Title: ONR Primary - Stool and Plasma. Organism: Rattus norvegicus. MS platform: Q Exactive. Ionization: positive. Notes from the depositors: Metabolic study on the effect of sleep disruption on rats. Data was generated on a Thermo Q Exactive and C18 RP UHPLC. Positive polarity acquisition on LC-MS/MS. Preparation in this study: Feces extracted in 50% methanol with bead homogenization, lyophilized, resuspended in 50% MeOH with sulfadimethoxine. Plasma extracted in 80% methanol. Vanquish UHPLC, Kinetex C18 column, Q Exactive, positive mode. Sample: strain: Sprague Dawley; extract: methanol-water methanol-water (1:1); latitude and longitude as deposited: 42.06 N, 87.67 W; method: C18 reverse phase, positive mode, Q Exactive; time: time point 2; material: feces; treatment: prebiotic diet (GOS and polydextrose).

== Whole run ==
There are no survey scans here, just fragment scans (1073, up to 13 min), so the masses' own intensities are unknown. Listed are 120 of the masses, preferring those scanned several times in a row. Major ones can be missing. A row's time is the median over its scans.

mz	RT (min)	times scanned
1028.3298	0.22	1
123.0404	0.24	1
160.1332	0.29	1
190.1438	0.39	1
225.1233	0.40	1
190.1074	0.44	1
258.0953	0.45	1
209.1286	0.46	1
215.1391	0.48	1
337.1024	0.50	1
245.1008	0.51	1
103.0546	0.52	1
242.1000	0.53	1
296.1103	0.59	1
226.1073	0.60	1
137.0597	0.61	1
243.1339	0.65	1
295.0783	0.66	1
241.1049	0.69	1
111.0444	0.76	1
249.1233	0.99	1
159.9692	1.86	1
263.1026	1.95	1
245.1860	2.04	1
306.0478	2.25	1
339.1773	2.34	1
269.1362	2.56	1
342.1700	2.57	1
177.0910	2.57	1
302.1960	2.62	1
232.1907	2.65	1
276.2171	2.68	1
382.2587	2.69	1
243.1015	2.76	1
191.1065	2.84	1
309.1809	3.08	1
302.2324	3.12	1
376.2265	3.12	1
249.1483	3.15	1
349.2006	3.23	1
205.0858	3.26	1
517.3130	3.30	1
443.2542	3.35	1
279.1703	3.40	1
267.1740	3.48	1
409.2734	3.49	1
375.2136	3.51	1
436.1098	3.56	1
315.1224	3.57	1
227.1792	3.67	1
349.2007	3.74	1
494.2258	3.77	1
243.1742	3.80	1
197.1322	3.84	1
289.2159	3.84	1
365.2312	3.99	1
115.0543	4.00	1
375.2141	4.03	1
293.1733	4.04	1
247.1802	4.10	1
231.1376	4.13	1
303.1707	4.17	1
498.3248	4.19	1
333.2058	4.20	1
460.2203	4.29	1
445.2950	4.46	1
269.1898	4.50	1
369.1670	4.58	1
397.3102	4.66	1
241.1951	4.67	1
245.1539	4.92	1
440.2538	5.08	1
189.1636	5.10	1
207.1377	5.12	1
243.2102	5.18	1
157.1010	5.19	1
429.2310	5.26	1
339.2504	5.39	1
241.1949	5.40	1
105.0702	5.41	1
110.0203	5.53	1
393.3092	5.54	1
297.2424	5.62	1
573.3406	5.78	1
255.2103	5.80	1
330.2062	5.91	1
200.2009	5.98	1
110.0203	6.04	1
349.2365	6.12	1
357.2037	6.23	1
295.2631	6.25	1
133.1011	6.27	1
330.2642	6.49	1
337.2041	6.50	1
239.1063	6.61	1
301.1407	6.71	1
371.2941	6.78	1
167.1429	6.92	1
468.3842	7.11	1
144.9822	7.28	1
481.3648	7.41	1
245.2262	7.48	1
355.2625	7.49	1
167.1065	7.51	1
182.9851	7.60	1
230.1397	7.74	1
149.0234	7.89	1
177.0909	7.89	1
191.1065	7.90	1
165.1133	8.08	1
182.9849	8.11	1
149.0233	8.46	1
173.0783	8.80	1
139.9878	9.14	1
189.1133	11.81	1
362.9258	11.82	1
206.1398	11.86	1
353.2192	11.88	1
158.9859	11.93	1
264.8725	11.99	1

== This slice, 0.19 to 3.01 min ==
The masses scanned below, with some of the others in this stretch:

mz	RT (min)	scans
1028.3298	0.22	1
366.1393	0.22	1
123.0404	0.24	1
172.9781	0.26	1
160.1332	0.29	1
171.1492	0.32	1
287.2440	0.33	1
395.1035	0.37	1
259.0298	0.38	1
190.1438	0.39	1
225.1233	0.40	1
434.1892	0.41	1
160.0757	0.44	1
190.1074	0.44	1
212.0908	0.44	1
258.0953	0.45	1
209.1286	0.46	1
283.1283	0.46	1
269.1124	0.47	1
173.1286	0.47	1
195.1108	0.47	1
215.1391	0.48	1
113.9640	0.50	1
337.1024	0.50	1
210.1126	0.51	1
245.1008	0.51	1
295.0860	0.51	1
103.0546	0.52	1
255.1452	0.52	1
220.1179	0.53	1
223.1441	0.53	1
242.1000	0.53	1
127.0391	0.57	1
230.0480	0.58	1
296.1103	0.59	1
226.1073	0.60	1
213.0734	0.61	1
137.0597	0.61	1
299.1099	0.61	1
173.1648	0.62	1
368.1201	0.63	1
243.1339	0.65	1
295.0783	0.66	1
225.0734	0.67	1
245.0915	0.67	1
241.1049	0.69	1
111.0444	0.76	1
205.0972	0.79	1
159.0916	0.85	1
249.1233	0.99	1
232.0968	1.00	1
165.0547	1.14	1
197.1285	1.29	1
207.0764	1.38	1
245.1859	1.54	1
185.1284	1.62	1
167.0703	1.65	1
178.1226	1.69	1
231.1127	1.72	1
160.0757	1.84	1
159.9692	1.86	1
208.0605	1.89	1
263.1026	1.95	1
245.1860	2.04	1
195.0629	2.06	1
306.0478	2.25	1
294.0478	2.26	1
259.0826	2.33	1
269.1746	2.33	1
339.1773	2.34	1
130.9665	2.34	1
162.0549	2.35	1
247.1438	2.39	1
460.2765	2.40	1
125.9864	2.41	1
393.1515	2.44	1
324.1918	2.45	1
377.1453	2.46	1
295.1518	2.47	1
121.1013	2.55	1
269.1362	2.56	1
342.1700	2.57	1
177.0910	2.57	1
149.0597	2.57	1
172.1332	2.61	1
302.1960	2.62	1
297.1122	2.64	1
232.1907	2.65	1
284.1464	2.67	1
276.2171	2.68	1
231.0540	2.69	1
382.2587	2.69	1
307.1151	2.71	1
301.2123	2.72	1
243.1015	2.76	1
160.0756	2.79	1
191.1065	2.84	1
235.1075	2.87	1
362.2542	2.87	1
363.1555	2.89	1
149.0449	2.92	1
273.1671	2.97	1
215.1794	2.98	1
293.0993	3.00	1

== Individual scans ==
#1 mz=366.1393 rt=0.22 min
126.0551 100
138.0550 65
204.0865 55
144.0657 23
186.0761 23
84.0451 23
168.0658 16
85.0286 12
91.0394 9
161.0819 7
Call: Likely formula C14H25NO11 ([M+H-H2O]+, ion C14H24NO10+). Estimated probability 0.98. Likely class: Organooxygen compounds.
Possible structures for C14H25NO11 [M+H-H2O]+ (probability):
- Glycan Lacto-N-biose, CC(=O)NC1C(O)OC(CO)C(O)C1OC1OC(CO)C(O)C(O)C1O, p=6%
- Gal.beta.1-4GlcNAc, CC(=O)NC1C(O)OC(CO)C(OC2OC(CO)C(O)C(O)C2O)C1O, p=4%
- other, p=90%
Assigned peaks:
- 204.0865 C8H14NO5+
- 186.0761 C8H12NO4+
- 168.0658 C8H10NO3+
- 161.0819 C7H13O4+
- 144.0657 C6H10NO3+
- 138.0550 C7H8NO2+
- 126.0551 C6H8NO2+
- 91.0394 C3H7O3+
- 85.0286 C4H5O2+
- 84.0451 C4H6NO+

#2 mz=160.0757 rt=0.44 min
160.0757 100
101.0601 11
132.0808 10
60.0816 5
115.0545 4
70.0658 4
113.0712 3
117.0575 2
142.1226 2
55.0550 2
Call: Likely formula C10H9NO ([M+H]+, ion C10H10NO+).

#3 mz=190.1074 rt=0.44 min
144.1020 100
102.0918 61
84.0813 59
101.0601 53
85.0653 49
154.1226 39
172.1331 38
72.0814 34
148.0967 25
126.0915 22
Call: Composition C8H16NO4+; not identified further. Estimated probability 1.00. Likely class: Carboxylic acids and derivatives.
Assigned peaks:
- 148.0967 C6H14NO3+ (C2H2O lost)
- 144.1020 C7H14NO2+ (CH2O2 lost)
- 126.0915 C7H12NO+ (CH2O2 + H2O lost)
- 102.0918 C5H12NO+ (C3H4O3 lost)
- 101.0601 C5H9O2+ (C3H7NO2 lost)
- 85.0653 C5H9O+
- 84.0813 C5H10N+
- 72.0814 C4H10N+

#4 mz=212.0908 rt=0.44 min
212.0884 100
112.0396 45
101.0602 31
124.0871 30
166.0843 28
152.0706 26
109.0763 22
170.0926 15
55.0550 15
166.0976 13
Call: Neutral losses: C2H4O2 to 152.0706. Small ions: 170.0926 C7H12N3O2+, 166.0976 C8H12N3O+, 152.0706 C8H10NO2+, 112.0396 C5H6NO2+, 109.0763 C6H9N2+, 101.0602 C5H9O2+.

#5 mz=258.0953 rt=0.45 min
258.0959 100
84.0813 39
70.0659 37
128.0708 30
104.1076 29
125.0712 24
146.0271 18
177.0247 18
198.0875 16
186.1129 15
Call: Ion formula probably C9H17NNaO6+. This ion alone may not settle the call. Estimated probability 0.66.
Assigned peaks:
- 258.0959 C9H17NNaO6+ precursor
- 128.0708 C6H10NO2+
- 104.1076 C5H14NO+
- 84.0813 C5H10N+
- 70.0659 C4H8N+

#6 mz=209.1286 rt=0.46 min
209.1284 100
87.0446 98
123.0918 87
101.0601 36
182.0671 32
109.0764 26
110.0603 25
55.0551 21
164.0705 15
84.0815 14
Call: Ion formula probably C11H17N2O2+. Estimated probability 0.78.
Assigned peaks:
- 209.1284 C11H17N2O2+ precursor
- 164.0705 C9H10NO2+ (C2H7N lost)
- 123.0918 C7H11N2+ (C4H6O2 lost)
- 110.0603 C6H8NO+ (C5H9NO lost)
- 109.0764 C6H9N2+
- 101.0601 C5H9O2+
- 87.0446 C4H7O2+
- 84.0815 C5H10N+
- 55.0551 C4H7+

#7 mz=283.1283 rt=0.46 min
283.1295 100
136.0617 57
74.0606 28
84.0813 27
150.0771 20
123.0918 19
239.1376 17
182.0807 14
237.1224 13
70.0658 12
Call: Composition C13H19N2O5+; not identified further. Estimated probability 0.99. Likely class: Carboxylic acids and derivatives.
Assigned peaks:
- 283.1295 C13H19N2O5+ precursor
- 182.0807 C9H12NO3+
- 150.0771 C5H12NO4+
- 123.0918 C7H11N2+
- 84.0813 C5H10N+
- 74.0606 C3H8NO+
- 70.0658 C4H8N+

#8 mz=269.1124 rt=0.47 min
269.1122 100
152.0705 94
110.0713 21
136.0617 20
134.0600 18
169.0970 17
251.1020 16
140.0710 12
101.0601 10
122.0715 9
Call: Tentative formulas, best first: C12H17N2O5+ 0.63. Top candidate: [M+H]+ of C12H16N2O5. Assuming C12H17N2O5+: fragment formulas: 251.1020 C12H15N2O4+, 169.0970 C8H13N2O2+, 152.0705 C8H10NO2+, 140.0710 C7H10NO2+, 134.0600 C8H8NO+, 101.0601 C5H9O2+. Neutral losses: H2O to 251.1020, C5H7NO3 to 140.0710.

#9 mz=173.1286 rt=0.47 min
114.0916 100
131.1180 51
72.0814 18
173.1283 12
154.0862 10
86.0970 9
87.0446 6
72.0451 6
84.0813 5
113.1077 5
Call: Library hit: N-(4-acetamidobutyl)acetamide; C8H16N2O2; [M+H]+; CC(=O)NCCCCNC(C)=O.
Assigned peaks:
- 173.1283 C8H17N2O2+ precursor
- 131.1180 C6H15N2O+ (C2H2O lost)
- 114.0916 C6H12NO+ (piece *CCCCNC(C)=O)
- 113.1077 C6H13N2+ (C2H4O2 lost)
- 87.0446 C4H7O2+ (C4H10N2 lost)
- 86.0970 C5H12N+ (C3H5NO2 lost)
- 84.0813 C5H10N+ (C3H7NO2 lost)
- 72.0814 C4H10N+
- 72.0451 C3H6NO+

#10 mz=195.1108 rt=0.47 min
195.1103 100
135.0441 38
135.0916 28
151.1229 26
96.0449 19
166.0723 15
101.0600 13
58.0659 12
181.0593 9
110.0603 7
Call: Comes out with scan 9, and the two masses fit one molecule, C8H16N2O2, as [M+H]+ there and [M+Na]+ here. That would make the ion C8H16N2NaO2+.
Assigned peaks:
- 195.1103 C8H16N2NaO2+ precursor
- 135.0916 C8H11N2+
- 110.0603 C6H8NO+
- 101.0600 C5H9O2+ (C3H7N2Na lost)
- 96.0449 C5H6NO+
- 58.0659 C3H8N+

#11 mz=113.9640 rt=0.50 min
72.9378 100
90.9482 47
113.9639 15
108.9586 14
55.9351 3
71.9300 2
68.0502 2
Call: Reads as iron adduct ion (FeC2H4NO+). Estimated probability 0.97.

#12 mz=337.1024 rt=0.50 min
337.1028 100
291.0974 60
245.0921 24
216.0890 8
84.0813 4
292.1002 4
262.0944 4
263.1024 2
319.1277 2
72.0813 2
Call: Ion formula probably C15H17N2O7+. Estimated probability 0.66.
Assigned peaks:
- 337.1028 C15H17N2O7+ precursor
- 291.0974 C14H15N2O5+ (CH2O2 lost)
- 245.0921 C13H13N2O3+ (C2H4O4 lost)
- 216.0890 C12H12N2O2+•
- 84.0813 C5H10N+

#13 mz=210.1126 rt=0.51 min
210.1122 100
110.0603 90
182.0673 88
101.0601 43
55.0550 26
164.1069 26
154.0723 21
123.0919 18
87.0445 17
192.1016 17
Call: Likely formula C11H15NO3 ([M+H]+, ion C11H16NO3+). Estimated probability 0.81.
Assigned peaks:
- 210.1122 C11H16NO3+ precursor
- 192.1016 C11H14NO2+ (H2O lost)
- 164.1069 C10H14NO+ (CH2O2 lost)
- 110.0603 C6H8NO+
- 101.0601 C5H9O2+
- 87.0445 C4H7O2+
- 55.0550 C4H7+

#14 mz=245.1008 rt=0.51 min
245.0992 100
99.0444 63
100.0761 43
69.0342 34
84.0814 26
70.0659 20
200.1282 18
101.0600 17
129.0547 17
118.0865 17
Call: Small ions: 129.0547 C6H9O3+, 101.0600 C5H9O2+, 100.0761 C5H10NO+, 99.0444 C5H7O2+, 84.0814 C5H10N+. Commonly read as 84.0814 (lysine or pipecolate immonium), though other structures fit.

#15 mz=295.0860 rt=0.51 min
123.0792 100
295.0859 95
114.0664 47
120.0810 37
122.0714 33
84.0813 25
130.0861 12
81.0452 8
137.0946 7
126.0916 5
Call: Ion formula probably C12H15N4O3S+. Estimated probability 0.72.
Possible structures for C12H14N4O3S [M+H]+ (probability):
- Cc1ncc(Cn2c(C)c(CC(=O)O)sc2=O)c(N)n1 (in silico), p=13%
- other, p=87%
Assigned peaks:
- 295.0859 C12H15N4O3S+ precursor
- 130.0861 C6H12NO2+
- 126.0916 C7H12NO+
- 123.0792 C6H9N3+•
- 122.0714 C6H8N3+
- 120.0810 C8H10N+
- 114.0664 C4H8N3O+
- 84.0813 C5H10N+
- 81.0452 C4H5N2+

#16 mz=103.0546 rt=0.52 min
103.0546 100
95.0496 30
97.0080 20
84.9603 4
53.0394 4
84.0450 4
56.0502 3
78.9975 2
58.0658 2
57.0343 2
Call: Ion formula probably C8H7+. This spectrum alone may not be enough to confirm it.

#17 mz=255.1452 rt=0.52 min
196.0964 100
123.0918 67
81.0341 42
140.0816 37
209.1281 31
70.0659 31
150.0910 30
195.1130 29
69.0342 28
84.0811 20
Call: Ion formula probably C11H19N4O3+. Estimated probability 0.69. Likely class: Carboxylic acids and derivatives.
Assigned peaks:
- 196.0964 C10H14NO3+ (CH5N3 lost)
- 195.1130 C10H15N2O2+ (CH4N2O lost)
- 150.0910 C9H12NO+
- 140.0816 C6H10N3O+
- 123.0918 C7H11N2+
- 84.0811 C5H10N+
- 81.0341 C5H5O+
- 70.0659 C4H8N+
- 69.0342 C4H5O+

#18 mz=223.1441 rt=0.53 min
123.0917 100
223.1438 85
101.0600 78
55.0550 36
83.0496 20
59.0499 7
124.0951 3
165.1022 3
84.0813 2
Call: Ion formula probably C12H19N2O2+. Estimated probability 0.84.
Assigned peaks:
- 223.1438 C12H19N2O2+ precursor
- 123.0917 C7H11N2+
- 101.0600 C5H9O2+
- 83.0496 C5H7O+
- 59.0499 C3H7O+
- 55.0550 C4H7+

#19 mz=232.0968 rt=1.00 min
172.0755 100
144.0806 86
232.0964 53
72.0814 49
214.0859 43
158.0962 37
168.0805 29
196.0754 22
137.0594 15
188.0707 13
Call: Composition C13H14NO3+; not identified further. Estimated probability 0.99.
Possible structures for C13H13NO3 [M+H]+ (probability):
- 2-(1,3,4,9-tetrahydropyrano[3,4-b]indol-1-yl)acetic acid, O=C(O)CC1OCCc2c1[nH]c1ccccc21, p=41%
- 1,3,4,9-tetrahydropyrano[3,4-b]indol-1-yl acetate, CC(=O)OC1OCCc2c1[nH]c1ccccc21, p=12%
- 5-(1H-indol-3-yl)-2-oxopentanoic acid, O=C(O)C(=O)CCCc1c[nH]c2ccccc12, p=4%
- other, p=43%
Assigned peaks:
- 232.0964 C13H14NO3+ precursor
- 214.0859 C13H12NO2+ (H2O lost)
- 196.0754 C13H10NO+ (2 H2O lost)
- 188.0707 C11H10NO2+ (C2H4O lost)
- 172.0755 C11H10NO+ (C2H4O2 lost)
- 168.0805 C12H10N+ (CH2O2 + H2O lost)
- 158.0962 C11H12N+ (C2H2O3 lost)
- 144.0806 C10H10N+ (C3H4O3 lost)
- 137.0594 C8H9O2+ (C5H5NO lost)

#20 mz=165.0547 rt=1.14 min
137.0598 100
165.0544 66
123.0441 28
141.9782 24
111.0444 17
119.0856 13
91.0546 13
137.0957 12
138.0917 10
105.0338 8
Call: Composition C9H9O3+; not identified further. Estimated probability 1.00.
Assigned peaks:
- 165.0544 C9H9O3+ precursor
- 137.0598 C8H9O2+ (CO lost)
- 123.0441 C7H7O2+ (C2H2O lost)
- 111.0444 C6H7O2+ (C3H2O lost)
- 105.0338 C7H5O+ (C2H4O2 lost)
- 91.0546 C7H7+ (C2H2O3 lost)

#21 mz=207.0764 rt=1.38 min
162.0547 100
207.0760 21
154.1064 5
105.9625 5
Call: Likely formula C10H10N2O3 ([M+H]+, ion C10H11N2O3+). Estimated probability 0.91.
Assigned peaks:
- 207.0760 C10H11N2O3+ precursor
- 162.0547 C9H8NO2+ (CH3NO lost)

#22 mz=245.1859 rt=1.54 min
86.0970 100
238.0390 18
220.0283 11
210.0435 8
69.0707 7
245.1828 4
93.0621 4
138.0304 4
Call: Likely formula C12H24N2O3 ([M+H]+, ion C12H25N2O3+). Estimated probability 0.96. Likely class: Carboxylic acids and derivatives.
Possible structures for C12H24N2O3 [M+H]+ (probability):
- Isoleucylisoleucine, CCC(C)C(N)C(=O)NC(C(=O)O)C(C)CC, p=8%
- H-Leu-Ile-OH, CCC(C)C(NC(=O)C(N)CC(C)C)C(=O)O, p=5%
- Leucylleucine, CC(C)CC(N)C(=O)NC(CC(C)C)C(=O)O, p=5%
- H-Ile-Leu-OH, CCC(C)C(N)C(=O)NC(CC(C)C)C(=O)O, p=4%
- other, p=78%
Assigned peaks:
- 86.0970 C5H12N+
- 69.0707 C5H9+

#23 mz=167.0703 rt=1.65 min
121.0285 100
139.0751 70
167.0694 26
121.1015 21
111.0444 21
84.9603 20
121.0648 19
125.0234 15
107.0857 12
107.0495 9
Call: Composition C9H11O3+; not identified further. Estimated probability 0.99.
Assigned peaks:
- 167.0694 C9H11O3+ precursor
- 139.0751 C8H11O2+ (CO lost)
- 125.0234 C6H5O3+ (C3H6 lost)
- 121.0648 C8H9O+ (CH2O2 lost)
- 121.0285 C7H5O2+ (C2H6O lost)
- 111.0444 C6H7O2+ (C3H4O lost)
- 107.0495 C7H7O+ (C2H4O2 lost)

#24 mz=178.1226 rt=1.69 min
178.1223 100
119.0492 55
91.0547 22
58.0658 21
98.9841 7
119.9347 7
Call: Composition C11H16NO+; not identified further. Estimated probability 1.00.
Possible structures for C11H16NO [M]+ (probability):
- (3-formylphenyl)methyl-trimethylazanium, C[N+](C)(C)Cc1cccc(C=O)c1, p=34%
- (2-formylphenyl)methyl-trimethylazanium, C[N+](C)(C)Cc1ccccc1C=O, p=27%
- trimethyl(phenacyl)azanium, C[N+](C)(C)CC(=O)c1ccccc1, p=16%
- (4-formylphenyl)methyl-trimethylazanium, C[N+](C)(C)Cc1ccc(C=O)cc1, p=4%
- other, p=19%
Assigned peaks:
- 178.1223 C11H16NO+ precursor
- 119.0492 C8H7O+ (C3H9N lost)
- 91.0547 C7H7+ (C4H9NO lost)
- 58.0658 C3H8N+

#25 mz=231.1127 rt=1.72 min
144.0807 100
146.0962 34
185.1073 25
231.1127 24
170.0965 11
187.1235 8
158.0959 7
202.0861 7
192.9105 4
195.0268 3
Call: Likely formula C13H14N2O2 ([M+H]+, ion C13H15N2O2+). Estimated probability 0.96.
Assigned peaks:
- 231.1127 C13H15N2O2+ precursor
- 202.0861 C12H12NO2+ (CH3N lost)
- 187.1235 C12H15N2+ (CO2 lost)
- 185.1073 C12H13N2+ (CH2O2 lost)
- 170.0965 C12H12N+ (CH3NO2 lost)
- 158.0959 C11H12N+ (C2H3NO2 lost)
- 146.0962 C10H12N+ (C3H3NO2 lost)
- 144.0807 C10H10N+ (C3H5NO2 lost)

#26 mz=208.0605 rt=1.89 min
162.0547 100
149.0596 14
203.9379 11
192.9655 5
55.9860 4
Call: Composition C10H10NO4+; not identified further. Estimated probability 0.97.
Assigned peaks:
- 162.0547 C9H8NO2+ (CH2O2 lost)
- 149.0596 C9H9O2+ (CHNO2 lost)

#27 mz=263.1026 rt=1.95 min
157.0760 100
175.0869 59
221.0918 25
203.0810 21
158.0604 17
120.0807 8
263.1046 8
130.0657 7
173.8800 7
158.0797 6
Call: Likely formula C13H14N2O4 ([M+H]+, ion C13H15N2O4+). Estimated probability 0.97. Likely class: Indoles and derivatives.
Possible structures for C13H14N2O4 [M+H]+ (probability):
- CC(=O)N1C(C(=O)O)CC2(O)c3ccccc3NC12, p=40%
- 2-acetamido-3-(2-oxo-1,3-dihydroindol-3-yl)propanoic acid, CC(=O)NC(CC1C(=O)Nc2ccccc21)C(=O)O, p=16%
- other, p=44%
Assigned peaks:
- 263.1046 C13H15N2O4+ precursor
- 221.0918 C11H13N2O3+ (C2H2O lost)
- 203.0810 C11H11N2O2+ (C2H4O2 lost)
- 175.0869 C10H11N2O+ (C3H4O3 lost)
- 158.0604 C10H8NO+
- 157.0760 C10H9N2+
- 130.0657 C9H8N+
- 120.0807 C8H10N+

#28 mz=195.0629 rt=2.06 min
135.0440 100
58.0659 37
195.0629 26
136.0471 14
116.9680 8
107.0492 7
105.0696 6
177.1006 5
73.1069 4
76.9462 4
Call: Composition C8H12NaO4+; not identified further. This ion alone may not settle the call. Estimated probability 0.91.
Assigned peaks:
- 195.0629 C8H12NaO4+ precursor
- 135.0440 C8H7O2+
- 107.0492 C7H7O+

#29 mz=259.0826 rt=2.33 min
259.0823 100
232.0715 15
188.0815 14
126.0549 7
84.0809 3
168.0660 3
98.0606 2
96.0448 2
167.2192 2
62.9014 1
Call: Likely formula C12H10N4O3 ([M+H]+, ion C12H11N4O3+). Estimated probability 0.91. Likely class: Pteridines and derivatives. This scan alone may not settle the call.
Possible structures for C12H10N4O3 [M+H]+ (probability):
- 8-methoxy-7-methyl-1H-benzo[g]pteridine-2,4-dione, COc1cc2nc3[nH]c(=O)[nH]c(=O)c3nc2cc1C, p=9%
- 11-hydroxylumichrome, Cc1cc2nc3[nH]c(=O)[nH]c(=O)c3nc2cc1CO, p=6%
- other, p=85%
Assigned peaks:
- 259.0823 C12H11N4O3+ precursor
- 232.0715 C11H10N3O3+ (HCN lost)
- 188.0815 C10H10N3O+ (C2HNO2 lost)
- 126.0549 C6H8NO2+
- 96.0448 C5H6NO+

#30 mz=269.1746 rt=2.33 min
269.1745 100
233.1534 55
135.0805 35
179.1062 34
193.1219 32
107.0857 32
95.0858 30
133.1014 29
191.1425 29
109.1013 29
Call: Likely formula C15H24O4 ([M+H]+, ion C15H25O4+). Estimated probability 0.89.
Possible structures for C15H24O4 [M+H]+ (probability):
- Deoxydihydro-artemisinin, CC1CCC2C(C)C(O)OC3OC4(C)CCC1C32O4, p=10%
- CC1CCC2C(C)COC3OC4(C)CCC1C32OO4, p=3%
- other, p=87%
Assigned peaks:
- 269.1745 C15H25O4+ precursor
- 233.1534 C15H21O2+ (2 H2O lost)
- 193.1219 C12H17O2+ (C3H8O2 lost)
- 191.1425 C13H19O+ (C2H6O3 lost)
- 179.1062 C11H15O2+ (C4H10O2 lost)
- 135.0805 C9H11O+
- 133.1014 C10H13+
- 109.1013 C8H13+
- 107.0857 C8H11+
- 95.0858 C7H11+

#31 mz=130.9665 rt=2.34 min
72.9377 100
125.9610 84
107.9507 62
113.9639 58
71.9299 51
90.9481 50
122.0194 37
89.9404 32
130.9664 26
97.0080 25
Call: Reads as iron adduct ion (FeC2H5NO2+). Estimated probability 0.97.

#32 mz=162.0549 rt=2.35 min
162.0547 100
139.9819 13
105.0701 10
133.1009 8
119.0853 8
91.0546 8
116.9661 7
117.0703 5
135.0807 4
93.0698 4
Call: Composition C9H8NO2+; not identified further. This scan alone may not settle the call.

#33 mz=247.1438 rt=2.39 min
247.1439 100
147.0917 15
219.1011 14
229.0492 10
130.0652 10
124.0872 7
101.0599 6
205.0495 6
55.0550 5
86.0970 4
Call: Composition C14H19N2O2+; not identified further. This scan alone may not settle the call. Estimated probability 0.97.
Assigned peaks:
- 247.1439 C14H19N2O2+ precursor
- 147.0917 C9H11N2+
- 130.0652 C9H8N+
- 101.0599 C5H9O2+
- 86.0970 C5H12N+
- 55.0550 C4H7+

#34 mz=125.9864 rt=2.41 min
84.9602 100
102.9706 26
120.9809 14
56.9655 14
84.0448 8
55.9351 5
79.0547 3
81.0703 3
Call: Reads as calcium adduct ion (CaC3H4NO2+). Estimated probability 0.65.

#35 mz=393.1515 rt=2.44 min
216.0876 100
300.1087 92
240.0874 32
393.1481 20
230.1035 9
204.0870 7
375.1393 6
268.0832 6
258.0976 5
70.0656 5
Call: [M+H]+ of C16H20N6O6; best candidate, uncertain: COC(=O)NC(C(=O)OC)C(O)Cc1c(C)nc2n(C)c3nc[nH]c3c(=O)n12. Estimated probability 0.66. Likely class: Carboxylic acids and derivatives.
Possible structures for C16H20N6O6 [M+H]+ (probability):
- COC(=O)NC(C(=O)OC)C(O)Cc1c(C)nc2n(C)c3nc[nH]c3c(=O)n12, p=66%
- COC(=O)NC(CC(O)c1c(C)nc2n(C)c3nc[nH]c3c(=O)n12)C(=O)OC (in silico), p=3%
- other, p=31%
Assigned peaks:
- 393.1481 C16H21N6O6+ precursor
- 300.1087 C14H14N5O3+ (C2H7NO3 lost)
- 268.0832 C13H10N5O2+
- 258.0976 C11H16NO6+
- 204.0870 C8H14NO5+
- 70.0656 C4H8N+

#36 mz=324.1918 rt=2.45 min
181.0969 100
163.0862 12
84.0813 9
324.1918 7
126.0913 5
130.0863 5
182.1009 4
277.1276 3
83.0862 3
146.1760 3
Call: Tentative formulas, best first: C16H26N3O4+ 0.46. Small ions: 84.0813 C5H10N+.

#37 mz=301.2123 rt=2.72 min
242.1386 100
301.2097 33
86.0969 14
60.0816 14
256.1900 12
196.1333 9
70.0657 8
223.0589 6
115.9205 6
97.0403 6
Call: Composition C15H29N2O4+; not identified further. Estimated probability 0.95.
Assigned peaks:
- 301.2097 C15H29N2O4+ precursor
- 256.1900 C14H26NO3+ (CH3NO lost)
- 242.1386 C12H20NO4+ (C3H9N lost)
- 196.1333 C11H18NO2+
- 97.0403 C4H5N2O+
- 86.0969 C5H12N+
- 70.0657 C4H8N+
- 60.0816 C3H10N+

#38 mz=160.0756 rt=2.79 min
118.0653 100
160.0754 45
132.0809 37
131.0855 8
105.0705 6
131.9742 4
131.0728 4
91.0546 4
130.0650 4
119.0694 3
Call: Composition C10H10NO+; not identified further. Estimated probability 1.00. Likely class: Indoles and derivatives. Possibly formed in the source.
Assigned peaks:
- 160.0754 C10H10NO+ precursor
- 132.0809 C9H10N+ (CO lost)
- 118.0653 C8H8N+ (C2H2O lost)
- 105.0705 C8H9+ (C2HNO lost)

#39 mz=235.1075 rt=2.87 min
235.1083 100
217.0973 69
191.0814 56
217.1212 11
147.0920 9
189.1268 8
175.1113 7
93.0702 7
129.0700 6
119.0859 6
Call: Likely formula C12H14N2O3 ([M+H]+, ion C12H15N2O3+). Estimated probability 0.94.
Possible structures for C12H14N2O3 [M+H]+ (probability):
- 4-(2-hydroxyethyl)-6,7-dimethyl-1H-quinoxaline-2,3-dione, Cc1cc2[nH]c(=O)c(=O)n(CCO)c2cc1C, p=29%
- other, p=71%
Assigned peaks:
- 235.1083 C12H15N2O3+ precursor
- 217.0973 C12H13N2O2+ (H2O lost)
- 191.0814 C10H11N2O2+ (C2H4O lost)
- 147.0920 C9H11N2+ (C3H4O3 lost)
- 129.0700 C10H9+
- 119.0859 C9H11+
- 93.0702 C7H9+

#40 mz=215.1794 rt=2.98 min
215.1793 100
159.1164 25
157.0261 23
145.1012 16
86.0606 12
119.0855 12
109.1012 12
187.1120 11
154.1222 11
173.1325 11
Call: Neutral losses: C3H6 to 173.1325, C4H8 to 159.1164. Small ions: 173.1325 C13H17+, 145.1012 C11H13+, 119.0855 C9H11+, 109.1012 C8H13+.

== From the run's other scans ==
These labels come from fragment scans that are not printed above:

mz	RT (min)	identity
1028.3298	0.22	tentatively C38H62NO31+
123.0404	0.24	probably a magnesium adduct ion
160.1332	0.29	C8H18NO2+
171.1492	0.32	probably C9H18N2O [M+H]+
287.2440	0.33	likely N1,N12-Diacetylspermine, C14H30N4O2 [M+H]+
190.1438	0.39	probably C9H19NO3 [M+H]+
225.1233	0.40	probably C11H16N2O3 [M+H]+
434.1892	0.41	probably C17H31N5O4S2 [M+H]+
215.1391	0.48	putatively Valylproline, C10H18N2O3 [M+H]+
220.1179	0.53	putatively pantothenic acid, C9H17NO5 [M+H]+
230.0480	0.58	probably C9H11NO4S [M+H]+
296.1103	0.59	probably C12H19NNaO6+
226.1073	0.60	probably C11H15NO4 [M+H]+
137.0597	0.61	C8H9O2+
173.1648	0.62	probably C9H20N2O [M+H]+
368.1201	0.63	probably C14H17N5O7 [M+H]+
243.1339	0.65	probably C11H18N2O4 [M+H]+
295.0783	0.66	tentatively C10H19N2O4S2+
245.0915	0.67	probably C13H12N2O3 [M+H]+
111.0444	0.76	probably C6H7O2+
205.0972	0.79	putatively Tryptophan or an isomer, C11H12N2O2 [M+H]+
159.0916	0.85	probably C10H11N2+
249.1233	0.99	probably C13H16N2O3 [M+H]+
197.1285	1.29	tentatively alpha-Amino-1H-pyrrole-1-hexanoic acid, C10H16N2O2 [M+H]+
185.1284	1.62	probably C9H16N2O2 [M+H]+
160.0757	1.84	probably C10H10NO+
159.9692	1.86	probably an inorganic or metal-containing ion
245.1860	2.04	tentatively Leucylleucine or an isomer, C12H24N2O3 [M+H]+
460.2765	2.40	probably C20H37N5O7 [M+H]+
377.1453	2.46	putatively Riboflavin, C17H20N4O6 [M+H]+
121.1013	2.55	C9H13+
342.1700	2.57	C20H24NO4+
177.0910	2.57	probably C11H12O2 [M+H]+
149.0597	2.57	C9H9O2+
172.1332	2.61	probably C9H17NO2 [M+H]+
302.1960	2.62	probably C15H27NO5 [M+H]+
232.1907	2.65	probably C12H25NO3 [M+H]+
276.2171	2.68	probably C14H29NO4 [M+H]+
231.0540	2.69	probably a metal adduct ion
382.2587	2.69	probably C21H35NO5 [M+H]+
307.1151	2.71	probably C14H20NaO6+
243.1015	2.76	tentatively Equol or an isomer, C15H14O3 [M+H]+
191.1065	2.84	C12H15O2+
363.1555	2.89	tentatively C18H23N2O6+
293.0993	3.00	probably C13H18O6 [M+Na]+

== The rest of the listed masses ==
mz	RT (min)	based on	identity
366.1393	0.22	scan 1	probably C14H25NO11 [M+H-H2O]+
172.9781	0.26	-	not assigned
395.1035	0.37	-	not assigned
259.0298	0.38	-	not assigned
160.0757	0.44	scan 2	probably C10H9NO [M+H]+
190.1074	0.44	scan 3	C8H16NO4+
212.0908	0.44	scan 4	not assigned
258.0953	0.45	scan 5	tentatively C9H17NNaO6+
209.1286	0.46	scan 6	tentatively C11H17N2O2+
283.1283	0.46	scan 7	C13H19N2O5+
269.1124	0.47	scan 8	not assigned
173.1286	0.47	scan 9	putatively N-(4-acetamidobutyl)acetamide, C8H16N2O2 [M+H]+
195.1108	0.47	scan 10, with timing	probably [M+Na]+ of the molecule that gives 173.1286 (putatively N-(4-acetamidobutyl)acetamide)
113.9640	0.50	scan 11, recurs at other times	probably an iron adduct ion (perhaps background, or a peak's tail)
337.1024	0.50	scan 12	tentatively C15H17N2O7+
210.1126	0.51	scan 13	probably C11H15NO3 [M+H]+
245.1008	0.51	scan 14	not assigned
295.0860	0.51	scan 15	tentatively C12H15N4O3S+
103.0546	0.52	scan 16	tentatively C8H7+
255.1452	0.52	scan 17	tentatively C11H19N4O3+
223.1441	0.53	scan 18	tentatively C12H19N2O2+
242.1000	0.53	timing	probably [M+Na]+ of the molecule that gives 220.1179 (putatively pantothenic acid)
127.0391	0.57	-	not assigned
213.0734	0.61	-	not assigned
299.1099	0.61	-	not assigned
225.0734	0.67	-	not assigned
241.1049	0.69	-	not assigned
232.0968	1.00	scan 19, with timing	probably [M+H-NH3]+ of the molecule that gives 249.1233 (C13H16N2O3)
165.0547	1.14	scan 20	C9H9O3+
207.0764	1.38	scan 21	probably C10H10N2O3 [M+H]+
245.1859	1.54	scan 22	probably C12H24N2O3 [M+H]+
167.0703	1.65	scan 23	C9H11O3+
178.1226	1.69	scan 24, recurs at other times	C11H16NO+ (perhaps background, or a peak's tail)
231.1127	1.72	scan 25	probably C13H14N2O2 [M+H]+
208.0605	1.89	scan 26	C10H10NO4+
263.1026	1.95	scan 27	probably C13H14N2O4 [M+H]+
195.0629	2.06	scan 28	probably C8H12NaO4+
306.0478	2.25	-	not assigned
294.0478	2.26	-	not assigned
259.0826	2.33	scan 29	probably C12H10N4O3 [M+H]+
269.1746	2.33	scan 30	probably C15H24O4 [M+H]+
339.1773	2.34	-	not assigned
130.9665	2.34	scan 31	probably an iron adduct ion
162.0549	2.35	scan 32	probably C9H8NO2+
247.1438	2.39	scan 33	probably C14H19N2O2+
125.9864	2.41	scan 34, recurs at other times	probably a calcium adduct ion (perhaps background, or a peak's tail)
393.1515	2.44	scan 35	tentatively COC(=O)NC(C(=O)OC)C(O)Cc1c(C)nc2n(C)c3nc[nH]c3c(=O)n12, C16H20N6O6 [M+H]+
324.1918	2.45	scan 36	not assigned
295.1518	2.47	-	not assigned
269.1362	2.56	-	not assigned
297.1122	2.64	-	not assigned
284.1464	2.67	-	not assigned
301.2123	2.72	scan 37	C15H29N2O4+
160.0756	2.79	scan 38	C10H10NO+
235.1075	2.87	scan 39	probably C12H14N2O3 [M+H]+
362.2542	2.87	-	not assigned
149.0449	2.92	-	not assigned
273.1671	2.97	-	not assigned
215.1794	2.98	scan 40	not assigned

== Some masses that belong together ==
- At 0.47 min, 2 masses probably come from one molecule, putatively N-(4-acetamidobutyl)acetamide (C8H16N2O2): 173.1286 [M+H]+ and 195.1108 [M+Na]+.
- At 0.53 min, 2 masses probably come from one molecule, putatively pantothenic acid (C9H17NO5): 220.1179 [M+H]+ and 242.1000 [M+Na]+.
- At 0.99 min, 2 masses probably come from one molecule, C13H16N2O3: 249.1233 [M+H]+ and 232.0968 [M+H-NH3]+.